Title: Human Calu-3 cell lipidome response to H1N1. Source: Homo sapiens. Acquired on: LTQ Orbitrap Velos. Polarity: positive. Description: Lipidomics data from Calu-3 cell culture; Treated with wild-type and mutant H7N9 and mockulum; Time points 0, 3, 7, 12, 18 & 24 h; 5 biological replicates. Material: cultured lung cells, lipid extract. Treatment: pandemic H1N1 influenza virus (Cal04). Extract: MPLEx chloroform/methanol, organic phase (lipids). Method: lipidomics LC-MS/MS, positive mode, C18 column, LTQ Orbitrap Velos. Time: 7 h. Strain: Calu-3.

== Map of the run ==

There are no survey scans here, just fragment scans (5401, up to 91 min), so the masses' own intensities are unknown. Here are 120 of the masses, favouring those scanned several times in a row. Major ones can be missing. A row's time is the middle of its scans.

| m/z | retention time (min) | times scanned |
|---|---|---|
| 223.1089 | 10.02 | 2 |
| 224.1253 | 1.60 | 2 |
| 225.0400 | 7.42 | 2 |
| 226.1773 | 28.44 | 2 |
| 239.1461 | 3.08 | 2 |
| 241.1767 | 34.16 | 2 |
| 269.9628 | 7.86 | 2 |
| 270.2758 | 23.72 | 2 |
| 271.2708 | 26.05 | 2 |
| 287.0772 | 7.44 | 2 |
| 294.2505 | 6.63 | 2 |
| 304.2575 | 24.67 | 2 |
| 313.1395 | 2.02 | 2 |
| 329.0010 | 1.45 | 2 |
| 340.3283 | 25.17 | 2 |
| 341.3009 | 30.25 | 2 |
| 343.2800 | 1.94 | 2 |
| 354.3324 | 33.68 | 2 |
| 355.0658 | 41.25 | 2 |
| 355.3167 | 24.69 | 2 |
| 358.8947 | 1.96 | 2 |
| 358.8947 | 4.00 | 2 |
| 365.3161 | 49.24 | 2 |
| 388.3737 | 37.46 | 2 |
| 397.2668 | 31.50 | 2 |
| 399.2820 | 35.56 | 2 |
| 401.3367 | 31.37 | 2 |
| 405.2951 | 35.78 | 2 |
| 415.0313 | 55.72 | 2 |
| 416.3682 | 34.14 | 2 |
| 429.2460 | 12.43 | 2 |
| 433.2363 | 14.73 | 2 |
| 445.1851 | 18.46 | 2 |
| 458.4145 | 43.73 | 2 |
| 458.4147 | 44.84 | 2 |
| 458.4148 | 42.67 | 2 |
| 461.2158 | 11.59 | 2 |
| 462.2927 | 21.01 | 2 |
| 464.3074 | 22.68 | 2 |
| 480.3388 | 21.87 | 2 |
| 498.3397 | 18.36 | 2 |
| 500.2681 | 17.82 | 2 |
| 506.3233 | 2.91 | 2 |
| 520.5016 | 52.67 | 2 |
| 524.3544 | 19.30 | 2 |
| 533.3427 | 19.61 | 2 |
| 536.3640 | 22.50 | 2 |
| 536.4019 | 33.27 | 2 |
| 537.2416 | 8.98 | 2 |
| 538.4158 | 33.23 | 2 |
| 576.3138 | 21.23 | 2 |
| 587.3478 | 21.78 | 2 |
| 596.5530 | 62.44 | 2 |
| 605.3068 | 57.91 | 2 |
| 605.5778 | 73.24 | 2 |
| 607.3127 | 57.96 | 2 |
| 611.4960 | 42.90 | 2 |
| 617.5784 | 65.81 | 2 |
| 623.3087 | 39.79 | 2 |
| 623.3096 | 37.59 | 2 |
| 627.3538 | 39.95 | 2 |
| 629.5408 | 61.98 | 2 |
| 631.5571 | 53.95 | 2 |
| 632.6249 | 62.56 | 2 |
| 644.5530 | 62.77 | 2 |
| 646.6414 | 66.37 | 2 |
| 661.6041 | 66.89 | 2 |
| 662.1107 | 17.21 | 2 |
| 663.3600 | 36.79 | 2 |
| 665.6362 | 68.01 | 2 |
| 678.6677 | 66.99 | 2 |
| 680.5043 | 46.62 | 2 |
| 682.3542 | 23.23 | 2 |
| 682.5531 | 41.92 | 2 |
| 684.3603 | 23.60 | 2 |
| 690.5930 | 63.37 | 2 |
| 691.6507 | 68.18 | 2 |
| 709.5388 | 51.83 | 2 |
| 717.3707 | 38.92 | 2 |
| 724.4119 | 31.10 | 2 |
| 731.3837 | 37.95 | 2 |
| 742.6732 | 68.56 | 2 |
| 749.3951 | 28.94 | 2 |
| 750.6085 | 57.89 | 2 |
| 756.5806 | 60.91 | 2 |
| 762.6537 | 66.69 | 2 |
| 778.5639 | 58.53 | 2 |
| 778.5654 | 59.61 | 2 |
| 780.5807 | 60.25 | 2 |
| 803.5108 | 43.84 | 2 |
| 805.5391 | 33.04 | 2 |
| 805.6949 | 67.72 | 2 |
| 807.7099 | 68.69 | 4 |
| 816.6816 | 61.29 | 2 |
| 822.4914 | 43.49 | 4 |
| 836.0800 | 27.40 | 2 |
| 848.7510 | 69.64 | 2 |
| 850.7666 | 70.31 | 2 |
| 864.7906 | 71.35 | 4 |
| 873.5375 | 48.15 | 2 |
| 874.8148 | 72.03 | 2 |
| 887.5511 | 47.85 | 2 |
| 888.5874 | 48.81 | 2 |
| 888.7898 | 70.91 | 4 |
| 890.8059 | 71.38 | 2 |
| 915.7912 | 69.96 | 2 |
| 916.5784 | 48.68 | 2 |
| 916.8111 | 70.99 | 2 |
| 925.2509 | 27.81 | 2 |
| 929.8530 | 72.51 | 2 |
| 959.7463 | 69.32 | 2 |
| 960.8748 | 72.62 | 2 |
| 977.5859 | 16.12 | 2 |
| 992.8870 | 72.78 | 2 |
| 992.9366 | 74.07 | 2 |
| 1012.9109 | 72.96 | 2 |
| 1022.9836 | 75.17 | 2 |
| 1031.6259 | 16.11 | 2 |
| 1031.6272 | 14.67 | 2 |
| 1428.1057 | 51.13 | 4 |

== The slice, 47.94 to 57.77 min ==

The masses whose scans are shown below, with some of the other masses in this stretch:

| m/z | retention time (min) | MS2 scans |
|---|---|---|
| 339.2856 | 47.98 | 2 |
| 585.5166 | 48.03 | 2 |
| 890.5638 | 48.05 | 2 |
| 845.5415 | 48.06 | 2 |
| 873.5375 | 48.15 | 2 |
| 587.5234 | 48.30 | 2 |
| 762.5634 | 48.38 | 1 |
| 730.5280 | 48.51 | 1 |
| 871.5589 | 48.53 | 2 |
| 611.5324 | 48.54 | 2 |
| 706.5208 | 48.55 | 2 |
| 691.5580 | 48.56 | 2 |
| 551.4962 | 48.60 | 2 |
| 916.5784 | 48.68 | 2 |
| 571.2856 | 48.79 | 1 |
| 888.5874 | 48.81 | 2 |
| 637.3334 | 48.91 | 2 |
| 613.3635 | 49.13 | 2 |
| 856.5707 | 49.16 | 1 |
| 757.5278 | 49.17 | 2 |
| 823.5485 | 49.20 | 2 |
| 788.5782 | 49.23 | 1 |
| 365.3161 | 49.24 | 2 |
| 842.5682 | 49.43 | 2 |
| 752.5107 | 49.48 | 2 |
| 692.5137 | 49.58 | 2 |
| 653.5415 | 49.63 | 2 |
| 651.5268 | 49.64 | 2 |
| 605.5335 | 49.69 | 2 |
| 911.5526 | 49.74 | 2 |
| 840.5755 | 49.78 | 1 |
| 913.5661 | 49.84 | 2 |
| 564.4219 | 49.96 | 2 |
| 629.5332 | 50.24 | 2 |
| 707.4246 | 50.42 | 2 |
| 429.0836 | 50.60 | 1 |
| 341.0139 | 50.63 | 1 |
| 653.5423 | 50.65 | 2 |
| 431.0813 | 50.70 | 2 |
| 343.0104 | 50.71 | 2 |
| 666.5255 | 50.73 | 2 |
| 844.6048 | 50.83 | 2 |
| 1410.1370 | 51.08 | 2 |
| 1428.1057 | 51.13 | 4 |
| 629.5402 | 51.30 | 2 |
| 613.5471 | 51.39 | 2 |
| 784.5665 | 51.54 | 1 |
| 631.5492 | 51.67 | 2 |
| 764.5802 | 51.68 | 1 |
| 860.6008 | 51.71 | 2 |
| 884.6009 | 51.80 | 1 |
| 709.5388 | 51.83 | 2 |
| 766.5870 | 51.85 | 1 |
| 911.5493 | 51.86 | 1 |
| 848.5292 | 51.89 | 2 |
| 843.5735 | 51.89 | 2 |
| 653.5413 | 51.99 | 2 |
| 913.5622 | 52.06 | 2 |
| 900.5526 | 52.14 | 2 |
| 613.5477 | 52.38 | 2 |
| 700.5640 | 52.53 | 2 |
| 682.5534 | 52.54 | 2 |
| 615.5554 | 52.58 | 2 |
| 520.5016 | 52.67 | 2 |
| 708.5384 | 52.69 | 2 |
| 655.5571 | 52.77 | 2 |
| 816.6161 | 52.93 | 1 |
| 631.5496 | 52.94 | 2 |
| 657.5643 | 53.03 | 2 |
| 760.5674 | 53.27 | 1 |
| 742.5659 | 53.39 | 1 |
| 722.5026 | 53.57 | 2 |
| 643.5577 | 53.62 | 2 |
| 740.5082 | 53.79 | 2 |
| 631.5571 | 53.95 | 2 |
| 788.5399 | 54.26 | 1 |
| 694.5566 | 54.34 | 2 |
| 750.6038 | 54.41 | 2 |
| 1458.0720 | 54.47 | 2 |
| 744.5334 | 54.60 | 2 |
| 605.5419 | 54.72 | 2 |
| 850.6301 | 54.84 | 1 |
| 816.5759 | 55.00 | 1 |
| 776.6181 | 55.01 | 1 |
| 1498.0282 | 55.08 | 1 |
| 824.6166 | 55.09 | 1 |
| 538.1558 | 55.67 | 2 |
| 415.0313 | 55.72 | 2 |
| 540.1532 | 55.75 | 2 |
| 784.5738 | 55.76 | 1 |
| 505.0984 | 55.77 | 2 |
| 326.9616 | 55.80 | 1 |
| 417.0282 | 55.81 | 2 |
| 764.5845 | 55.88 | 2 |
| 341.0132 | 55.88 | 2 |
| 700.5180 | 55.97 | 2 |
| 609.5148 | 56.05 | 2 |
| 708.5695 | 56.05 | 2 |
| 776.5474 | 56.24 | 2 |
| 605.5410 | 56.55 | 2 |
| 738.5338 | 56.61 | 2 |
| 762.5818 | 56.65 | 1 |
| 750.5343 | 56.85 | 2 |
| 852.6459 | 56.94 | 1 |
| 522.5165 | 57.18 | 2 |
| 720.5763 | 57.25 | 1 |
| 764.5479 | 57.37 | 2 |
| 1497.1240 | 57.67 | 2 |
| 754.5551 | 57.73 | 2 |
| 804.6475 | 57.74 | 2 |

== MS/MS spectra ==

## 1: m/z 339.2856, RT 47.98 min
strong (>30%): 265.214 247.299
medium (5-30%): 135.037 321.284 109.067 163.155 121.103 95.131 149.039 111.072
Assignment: By mass alone: 163.155 C6H19N4O+. No confident formula. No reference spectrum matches.

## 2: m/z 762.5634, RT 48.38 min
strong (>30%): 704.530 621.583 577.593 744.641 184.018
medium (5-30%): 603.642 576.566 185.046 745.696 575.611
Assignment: Best ion formula, uncertain: C41H81NO9P+. A better scan would help confirm this.

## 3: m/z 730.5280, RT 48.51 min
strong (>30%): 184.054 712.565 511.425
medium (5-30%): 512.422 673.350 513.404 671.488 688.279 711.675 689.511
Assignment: Best ion formula, uncertain: C44H68N5O4+.

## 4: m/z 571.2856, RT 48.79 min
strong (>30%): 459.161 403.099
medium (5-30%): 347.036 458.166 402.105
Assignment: Ranked ion formulas (unconfirmed): C27H43N2O11+, score 0.22. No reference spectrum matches.

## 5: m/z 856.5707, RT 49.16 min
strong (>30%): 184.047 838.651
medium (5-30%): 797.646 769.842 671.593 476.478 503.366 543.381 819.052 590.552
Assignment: Best ion formula, uncertain: C44H84NNaO11P+. This ion alone may not settle the call.

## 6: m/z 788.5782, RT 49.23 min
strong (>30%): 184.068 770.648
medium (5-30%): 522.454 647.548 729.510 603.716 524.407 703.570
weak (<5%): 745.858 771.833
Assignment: Best ion formula, uncertain: C43H83NO9P+. Some main peaks are unassigned, so the spectrum may be mixed.

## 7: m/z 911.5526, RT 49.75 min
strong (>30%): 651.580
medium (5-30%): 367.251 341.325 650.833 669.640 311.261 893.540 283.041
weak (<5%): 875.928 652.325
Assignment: Best ion formula, uncertain: C52H79O13+. This ion alone may not settle the call.

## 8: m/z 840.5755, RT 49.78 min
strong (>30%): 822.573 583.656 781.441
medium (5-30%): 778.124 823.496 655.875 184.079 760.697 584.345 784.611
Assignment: Best ion formula, uncertain: C46H83NO10P+.

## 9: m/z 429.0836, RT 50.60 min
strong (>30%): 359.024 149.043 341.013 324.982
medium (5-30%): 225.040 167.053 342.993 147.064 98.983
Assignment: Probably not a sample metabolite as such: magnesium adduct ion, MgC18H19N3O6S+.

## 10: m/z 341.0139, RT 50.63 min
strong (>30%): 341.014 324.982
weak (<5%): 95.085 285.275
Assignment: Ranked ion formulas (unconfirmed): C13H9O11+, score 0.50. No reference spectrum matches.

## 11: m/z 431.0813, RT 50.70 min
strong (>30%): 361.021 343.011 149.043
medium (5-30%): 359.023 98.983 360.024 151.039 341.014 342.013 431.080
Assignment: Reads as inorganic or metal-containing ion. A better scan would help confirm this.

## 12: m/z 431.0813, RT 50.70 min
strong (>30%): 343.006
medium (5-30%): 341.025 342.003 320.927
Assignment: Reads as inorganic or metal-containing ion. A better scan would help confirm this.

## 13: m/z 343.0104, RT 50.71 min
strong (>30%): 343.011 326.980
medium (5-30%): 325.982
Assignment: Reads as inorganic or metal-containing ion.

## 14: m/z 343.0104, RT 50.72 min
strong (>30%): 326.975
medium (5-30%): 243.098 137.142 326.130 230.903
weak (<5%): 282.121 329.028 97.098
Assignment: Reads as inorganic or metal-containing ion. A better scan would help confirm this.

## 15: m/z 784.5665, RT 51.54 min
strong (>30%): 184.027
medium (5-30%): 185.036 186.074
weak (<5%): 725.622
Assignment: Best ion formula, uncertain: C44H81NO8P+. What was isolated is the M+2 isotope of that ion.

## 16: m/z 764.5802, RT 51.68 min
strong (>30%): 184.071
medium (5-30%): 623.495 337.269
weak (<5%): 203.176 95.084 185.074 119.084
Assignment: Best ion formula, uncertain: C41H83NO9P+. A better scan would help confirm this.

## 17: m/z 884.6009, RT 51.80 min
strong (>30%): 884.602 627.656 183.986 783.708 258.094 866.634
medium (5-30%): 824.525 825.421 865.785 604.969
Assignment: Best ion formula, uncertain: C48H87NO11P+. A better scan would help confirm this.

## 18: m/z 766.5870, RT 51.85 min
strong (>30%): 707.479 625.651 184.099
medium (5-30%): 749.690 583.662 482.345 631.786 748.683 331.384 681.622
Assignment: Best ion formula, uncertain: C41H83NO9P+. What was isolated is the M+2 isotope of that ion.

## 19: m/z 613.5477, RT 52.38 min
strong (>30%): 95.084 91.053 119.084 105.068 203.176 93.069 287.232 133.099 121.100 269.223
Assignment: No confident formula. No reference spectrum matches.

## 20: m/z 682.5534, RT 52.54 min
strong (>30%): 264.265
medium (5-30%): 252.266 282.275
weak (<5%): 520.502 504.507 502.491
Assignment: Reads as inorganic or metal-containing ion. A better scan would help confirm this.

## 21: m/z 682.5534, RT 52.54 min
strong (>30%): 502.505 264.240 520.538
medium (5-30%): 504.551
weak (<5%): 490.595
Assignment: Reads as inorganic or metal-containing ion.

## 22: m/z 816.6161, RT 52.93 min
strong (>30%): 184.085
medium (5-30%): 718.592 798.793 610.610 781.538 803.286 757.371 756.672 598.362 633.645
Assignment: Best ion formula, uncertain: C45H87NO9P+. A better scan would help confirm this.
Peak formulas, by exact mass: 718.592 C44H81NO4P+; 610.610 C39H80NO3+

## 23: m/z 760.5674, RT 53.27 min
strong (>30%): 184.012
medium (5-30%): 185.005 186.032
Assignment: Best ion formula, uncertain: C42H81NO8P+. What was isolated is the M+2 isotope of that ion.

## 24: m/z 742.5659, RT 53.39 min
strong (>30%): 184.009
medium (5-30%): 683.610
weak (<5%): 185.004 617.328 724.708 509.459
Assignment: Best ion formula, uncertain: C40H80NNaO7P+. What was isolated is the M+2 isotope of that ion.

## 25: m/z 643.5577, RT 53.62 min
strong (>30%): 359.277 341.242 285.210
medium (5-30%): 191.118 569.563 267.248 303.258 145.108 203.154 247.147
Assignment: By mass alone: 145.108 C5H13N4O+. No confident formula. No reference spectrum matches.

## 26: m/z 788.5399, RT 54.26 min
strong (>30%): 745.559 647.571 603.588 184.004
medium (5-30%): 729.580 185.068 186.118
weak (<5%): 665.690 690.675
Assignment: Best ion formula, uncertain: C42H79NO10P+. A better scan would help confirm this.

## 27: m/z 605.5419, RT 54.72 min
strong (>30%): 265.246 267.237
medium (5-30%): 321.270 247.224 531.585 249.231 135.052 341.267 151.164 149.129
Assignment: Best ion formula, uncertain: C39H71O4+. What was isolated is the M+2 isotope of that ion.

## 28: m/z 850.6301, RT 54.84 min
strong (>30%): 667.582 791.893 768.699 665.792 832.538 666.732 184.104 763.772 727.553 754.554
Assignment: Best ion formula, uncertain: C49H89NO8P+. A better scan would help confirm this. Some main peaks are unassigned, so the spectrum may be mixed.

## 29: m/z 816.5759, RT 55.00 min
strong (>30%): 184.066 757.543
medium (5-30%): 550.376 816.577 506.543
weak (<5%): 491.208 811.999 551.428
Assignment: A weak lead: PC 36:3;O2, C44H82NO10P, [M+H]+. A better scan would help confirm this.
Peak formulas, by exact mass: 816.577 C44H83NO10P+ (precursor); 551.428 C33H59O6+; 550.376 C31H52NO7+

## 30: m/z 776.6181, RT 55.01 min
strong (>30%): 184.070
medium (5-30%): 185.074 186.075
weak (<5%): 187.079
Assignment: Best ion formula, uncertain: C43H87NO8P+. A better scan would help confirm this.

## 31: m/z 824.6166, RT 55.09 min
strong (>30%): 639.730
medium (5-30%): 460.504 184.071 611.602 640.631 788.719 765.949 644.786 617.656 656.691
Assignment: Best ion formula, uncertain: C47H87NO8P+. Some main peaks are unassigned, so the spectrum may be mixed.

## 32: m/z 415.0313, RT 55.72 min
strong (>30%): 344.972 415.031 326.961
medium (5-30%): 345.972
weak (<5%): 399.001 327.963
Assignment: Reads as inorganic or metal-containing ion.

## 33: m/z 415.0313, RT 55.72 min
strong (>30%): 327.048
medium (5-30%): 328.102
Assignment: Reads as inorganic or metal-containing ion. A better scan would help confirm this.

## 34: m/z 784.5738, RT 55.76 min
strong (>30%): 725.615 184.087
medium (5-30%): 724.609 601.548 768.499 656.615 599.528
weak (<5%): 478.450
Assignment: Best ion formula, uncertain: C42H82NNaO8P+. What was isolated is the M+2 isotope of that ion.

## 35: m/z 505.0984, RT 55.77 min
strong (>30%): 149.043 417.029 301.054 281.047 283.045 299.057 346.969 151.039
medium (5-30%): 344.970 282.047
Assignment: Reads as siloxane background ion.

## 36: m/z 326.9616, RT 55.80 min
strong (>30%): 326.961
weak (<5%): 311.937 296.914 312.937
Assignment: Reads as inorganic or metal-containing ion. A better scan would help confirm this.

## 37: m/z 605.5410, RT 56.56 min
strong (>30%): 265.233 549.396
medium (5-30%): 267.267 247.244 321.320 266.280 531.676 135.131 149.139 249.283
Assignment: Best ion formula, uncertain: C39H71O4+. What was isolated is the M+2 isotope of that ion.

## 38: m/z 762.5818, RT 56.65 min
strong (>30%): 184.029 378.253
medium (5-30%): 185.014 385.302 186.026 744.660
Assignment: Best ion formula, uncertain: C42H83NO8P+. What was isolated is the M+2 isotope of that ion.

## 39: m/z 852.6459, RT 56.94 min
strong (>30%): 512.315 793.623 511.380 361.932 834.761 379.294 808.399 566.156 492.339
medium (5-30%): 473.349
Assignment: Best ion formula, uncertain: C49H91NO8P+. A better scan would help confirm this.

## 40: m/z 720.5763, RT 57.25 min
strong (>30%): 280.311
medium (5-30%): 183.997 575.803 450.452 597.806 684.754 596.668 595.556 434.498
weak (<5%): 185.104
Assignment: Best ion formula, uncertain: C43H78NO7+. A better scan would help confirm this.

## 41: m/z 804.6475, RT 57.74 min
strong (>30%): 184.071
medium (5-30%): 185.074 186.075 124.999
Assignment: Composition C45H91NO8P+; not identified further.

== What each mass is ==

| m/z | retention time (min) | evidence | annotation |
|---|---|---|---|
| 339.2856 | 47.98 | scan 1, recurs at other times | not assigned (perhaps background, or a peak's tail) |
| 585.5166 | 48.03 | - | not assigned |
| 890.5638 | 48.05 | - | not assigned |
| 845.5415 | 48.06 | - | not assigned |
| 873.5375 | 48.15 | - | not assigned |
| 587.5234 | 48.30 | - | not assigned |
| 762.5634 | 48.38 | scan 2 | tentatively C41H81NO9P+ |
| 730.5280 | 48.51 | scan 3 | tentatively C44H68N5O4+ |
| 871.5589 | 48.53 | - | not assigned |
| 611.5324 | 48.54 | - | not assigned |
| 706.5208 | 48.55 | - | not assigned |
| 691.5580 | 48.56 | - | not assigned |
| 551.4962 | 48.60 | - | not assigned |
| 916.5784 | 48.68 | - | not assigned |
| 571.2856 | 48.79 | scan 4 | not assigned |
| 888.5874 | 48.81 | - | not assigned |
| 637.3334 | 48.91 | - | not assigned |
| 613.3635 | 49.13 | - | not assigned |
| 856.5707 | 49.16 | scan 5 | tentatively C44H84NNaO11P+ |
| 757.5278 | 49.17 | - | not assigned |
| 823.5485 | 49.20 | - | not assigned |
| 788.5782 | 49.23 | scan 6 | tentatively C43H83NO9P+ (the spectrum may be mixed) |
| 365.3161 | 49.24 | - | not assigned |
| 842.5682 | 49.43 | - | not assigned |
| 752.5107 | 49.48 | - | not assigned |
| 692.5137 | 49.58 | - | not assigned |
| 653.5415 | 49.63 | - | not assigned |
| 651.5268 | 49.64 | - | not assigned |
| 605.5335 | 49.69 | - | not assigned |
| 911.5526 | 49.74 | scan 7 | tentatively C52H79O13+ |
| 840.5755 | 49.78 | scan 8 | tentatively C46H83NO10P+ |
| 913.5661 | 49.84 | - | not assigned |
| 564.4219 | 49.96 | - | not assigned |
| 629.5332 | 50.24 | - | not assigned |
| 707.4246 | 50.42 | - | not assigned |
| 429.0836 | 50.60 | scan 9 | probably a magnesium adduct ion |
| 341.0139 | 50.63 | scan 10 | not assigned |
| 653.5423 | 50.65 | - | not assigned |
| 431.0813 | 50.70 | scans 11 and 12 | probably an inorganic or metal-containing ion |
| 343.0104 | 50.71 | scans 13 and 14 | probably an inorganic or metal-containing ion |
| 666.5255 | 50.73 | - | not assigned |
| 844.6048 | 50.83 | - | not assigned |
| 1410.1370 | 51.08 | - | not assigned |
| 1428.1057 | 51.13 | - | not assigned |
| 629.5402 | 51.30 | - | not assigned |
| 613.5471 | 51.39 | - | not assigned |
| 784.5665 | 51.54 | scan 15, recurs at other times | perhaps an isotope peak of C44H81NO8P+ (perhaps background, or a peak's tail) |
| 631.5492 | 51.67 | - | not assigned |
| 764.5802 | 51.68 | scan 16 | tentatively C41H83NO9P+ |
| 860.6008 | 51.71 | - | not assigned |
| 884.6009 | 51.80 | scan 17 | tentatively C48H87NO11P+ |
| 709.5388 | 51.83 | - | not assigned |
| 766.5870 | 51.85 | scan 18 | perhaps an isotope peak of C41H83NO9P+ |
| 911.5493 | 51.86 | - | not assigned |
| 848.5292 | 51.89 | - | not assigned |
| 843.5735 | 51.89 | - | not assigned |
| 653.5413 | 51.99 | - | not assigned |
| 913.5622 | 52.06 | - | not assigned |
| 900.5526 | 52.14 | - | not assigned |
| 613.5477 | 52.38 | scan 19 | not assigned |
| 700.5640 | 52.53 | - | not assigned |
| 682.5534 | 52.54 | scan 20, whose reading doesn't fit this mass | not assigned |
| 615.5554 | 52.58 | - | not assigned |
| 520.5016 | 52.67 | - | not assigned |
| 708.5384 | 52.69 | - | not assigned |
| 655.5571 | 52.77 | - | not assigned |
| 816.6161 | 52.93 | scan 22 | tentatively C45H87NO9P+ |
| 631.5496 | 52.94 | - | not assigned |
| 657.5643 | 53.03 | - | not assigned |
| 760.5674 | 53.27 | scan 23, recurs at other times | perhaps an isotope peak of C42H81NO8P+ (perhaps background, or a peak's tail) |
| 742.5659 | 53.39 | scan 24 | perhaps an isotope peak of C40H80NNaO7P+ |
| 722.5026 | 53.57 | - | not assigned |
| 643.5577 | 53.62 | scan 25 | not assigned |
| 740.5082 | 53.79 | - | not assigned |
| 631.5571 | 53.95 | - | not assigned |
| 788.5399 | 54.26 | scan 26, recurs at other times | tentatively C42H79NO10P+ (perhaps background, or a peak's tail) |
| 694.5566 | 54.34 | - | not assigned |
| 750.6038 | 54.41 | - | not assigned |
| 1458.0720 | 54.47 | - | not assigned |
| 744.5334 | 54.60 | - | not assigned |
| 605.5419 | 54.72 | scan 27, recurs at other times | perhaps an isotope peak of C39H71O4+ (perhaps background, or a peak's tail) |
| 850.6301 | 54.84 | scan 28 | tentatively C49H89NO8P+ (the spectrum may be mixed) |
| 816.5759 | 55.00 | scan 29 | tentatively PC 36:3;O2, C44H82NO10P [M+H]+ |
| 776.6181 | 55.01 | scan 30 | tentatively C43H87NO8P+ |
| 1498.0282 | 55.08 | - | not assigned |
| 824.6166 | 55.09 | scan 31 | tentatively C47H87NO8P+ (the spectrum may be mixed) |
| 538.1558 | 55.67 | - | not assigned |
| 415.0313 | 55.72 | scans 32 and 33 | probably an inorganic or metal-containing ion |
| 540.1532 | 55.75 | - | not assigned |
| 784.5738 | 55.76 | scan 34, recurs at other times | perhaps an isotope peak of C42H82NNaO8P+ (perhaps background, or a peak's tail) |
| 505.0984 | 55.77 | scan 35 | probably a siloxane background ion |
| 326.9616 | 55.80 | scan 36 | probably an inorganic or metal-containing ion |
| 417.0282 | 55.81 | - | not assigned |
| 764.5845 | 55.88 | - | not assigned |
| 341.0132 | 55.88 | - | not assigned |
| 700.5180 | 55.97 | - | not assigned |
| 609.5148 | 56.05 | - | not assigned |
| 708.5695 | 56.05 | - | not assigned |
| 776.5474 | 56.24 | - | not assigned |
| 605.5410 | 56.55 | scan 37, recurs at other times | perhaps an isotope peak of C39H71O4+ (perhaps background, or a peak's tail) |
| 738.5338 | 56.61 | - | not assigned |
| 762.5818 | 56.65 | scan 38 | perhaps an isotope peak of C42H83NO8P+ |
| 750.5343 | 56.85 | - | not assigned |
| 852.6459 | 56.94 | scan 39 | tentatively C49H91NO8P+ |
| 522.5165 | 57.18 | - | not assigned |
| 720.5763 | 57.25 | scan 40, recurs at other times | tentatively C43H78NO7+ (perhaps background, or a peak's tail) |
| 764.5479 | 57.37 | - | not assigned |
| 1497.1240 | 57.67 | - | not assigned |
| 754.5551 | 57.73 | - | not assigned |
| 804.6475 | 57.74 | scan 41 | probably C45H91NO8P+ |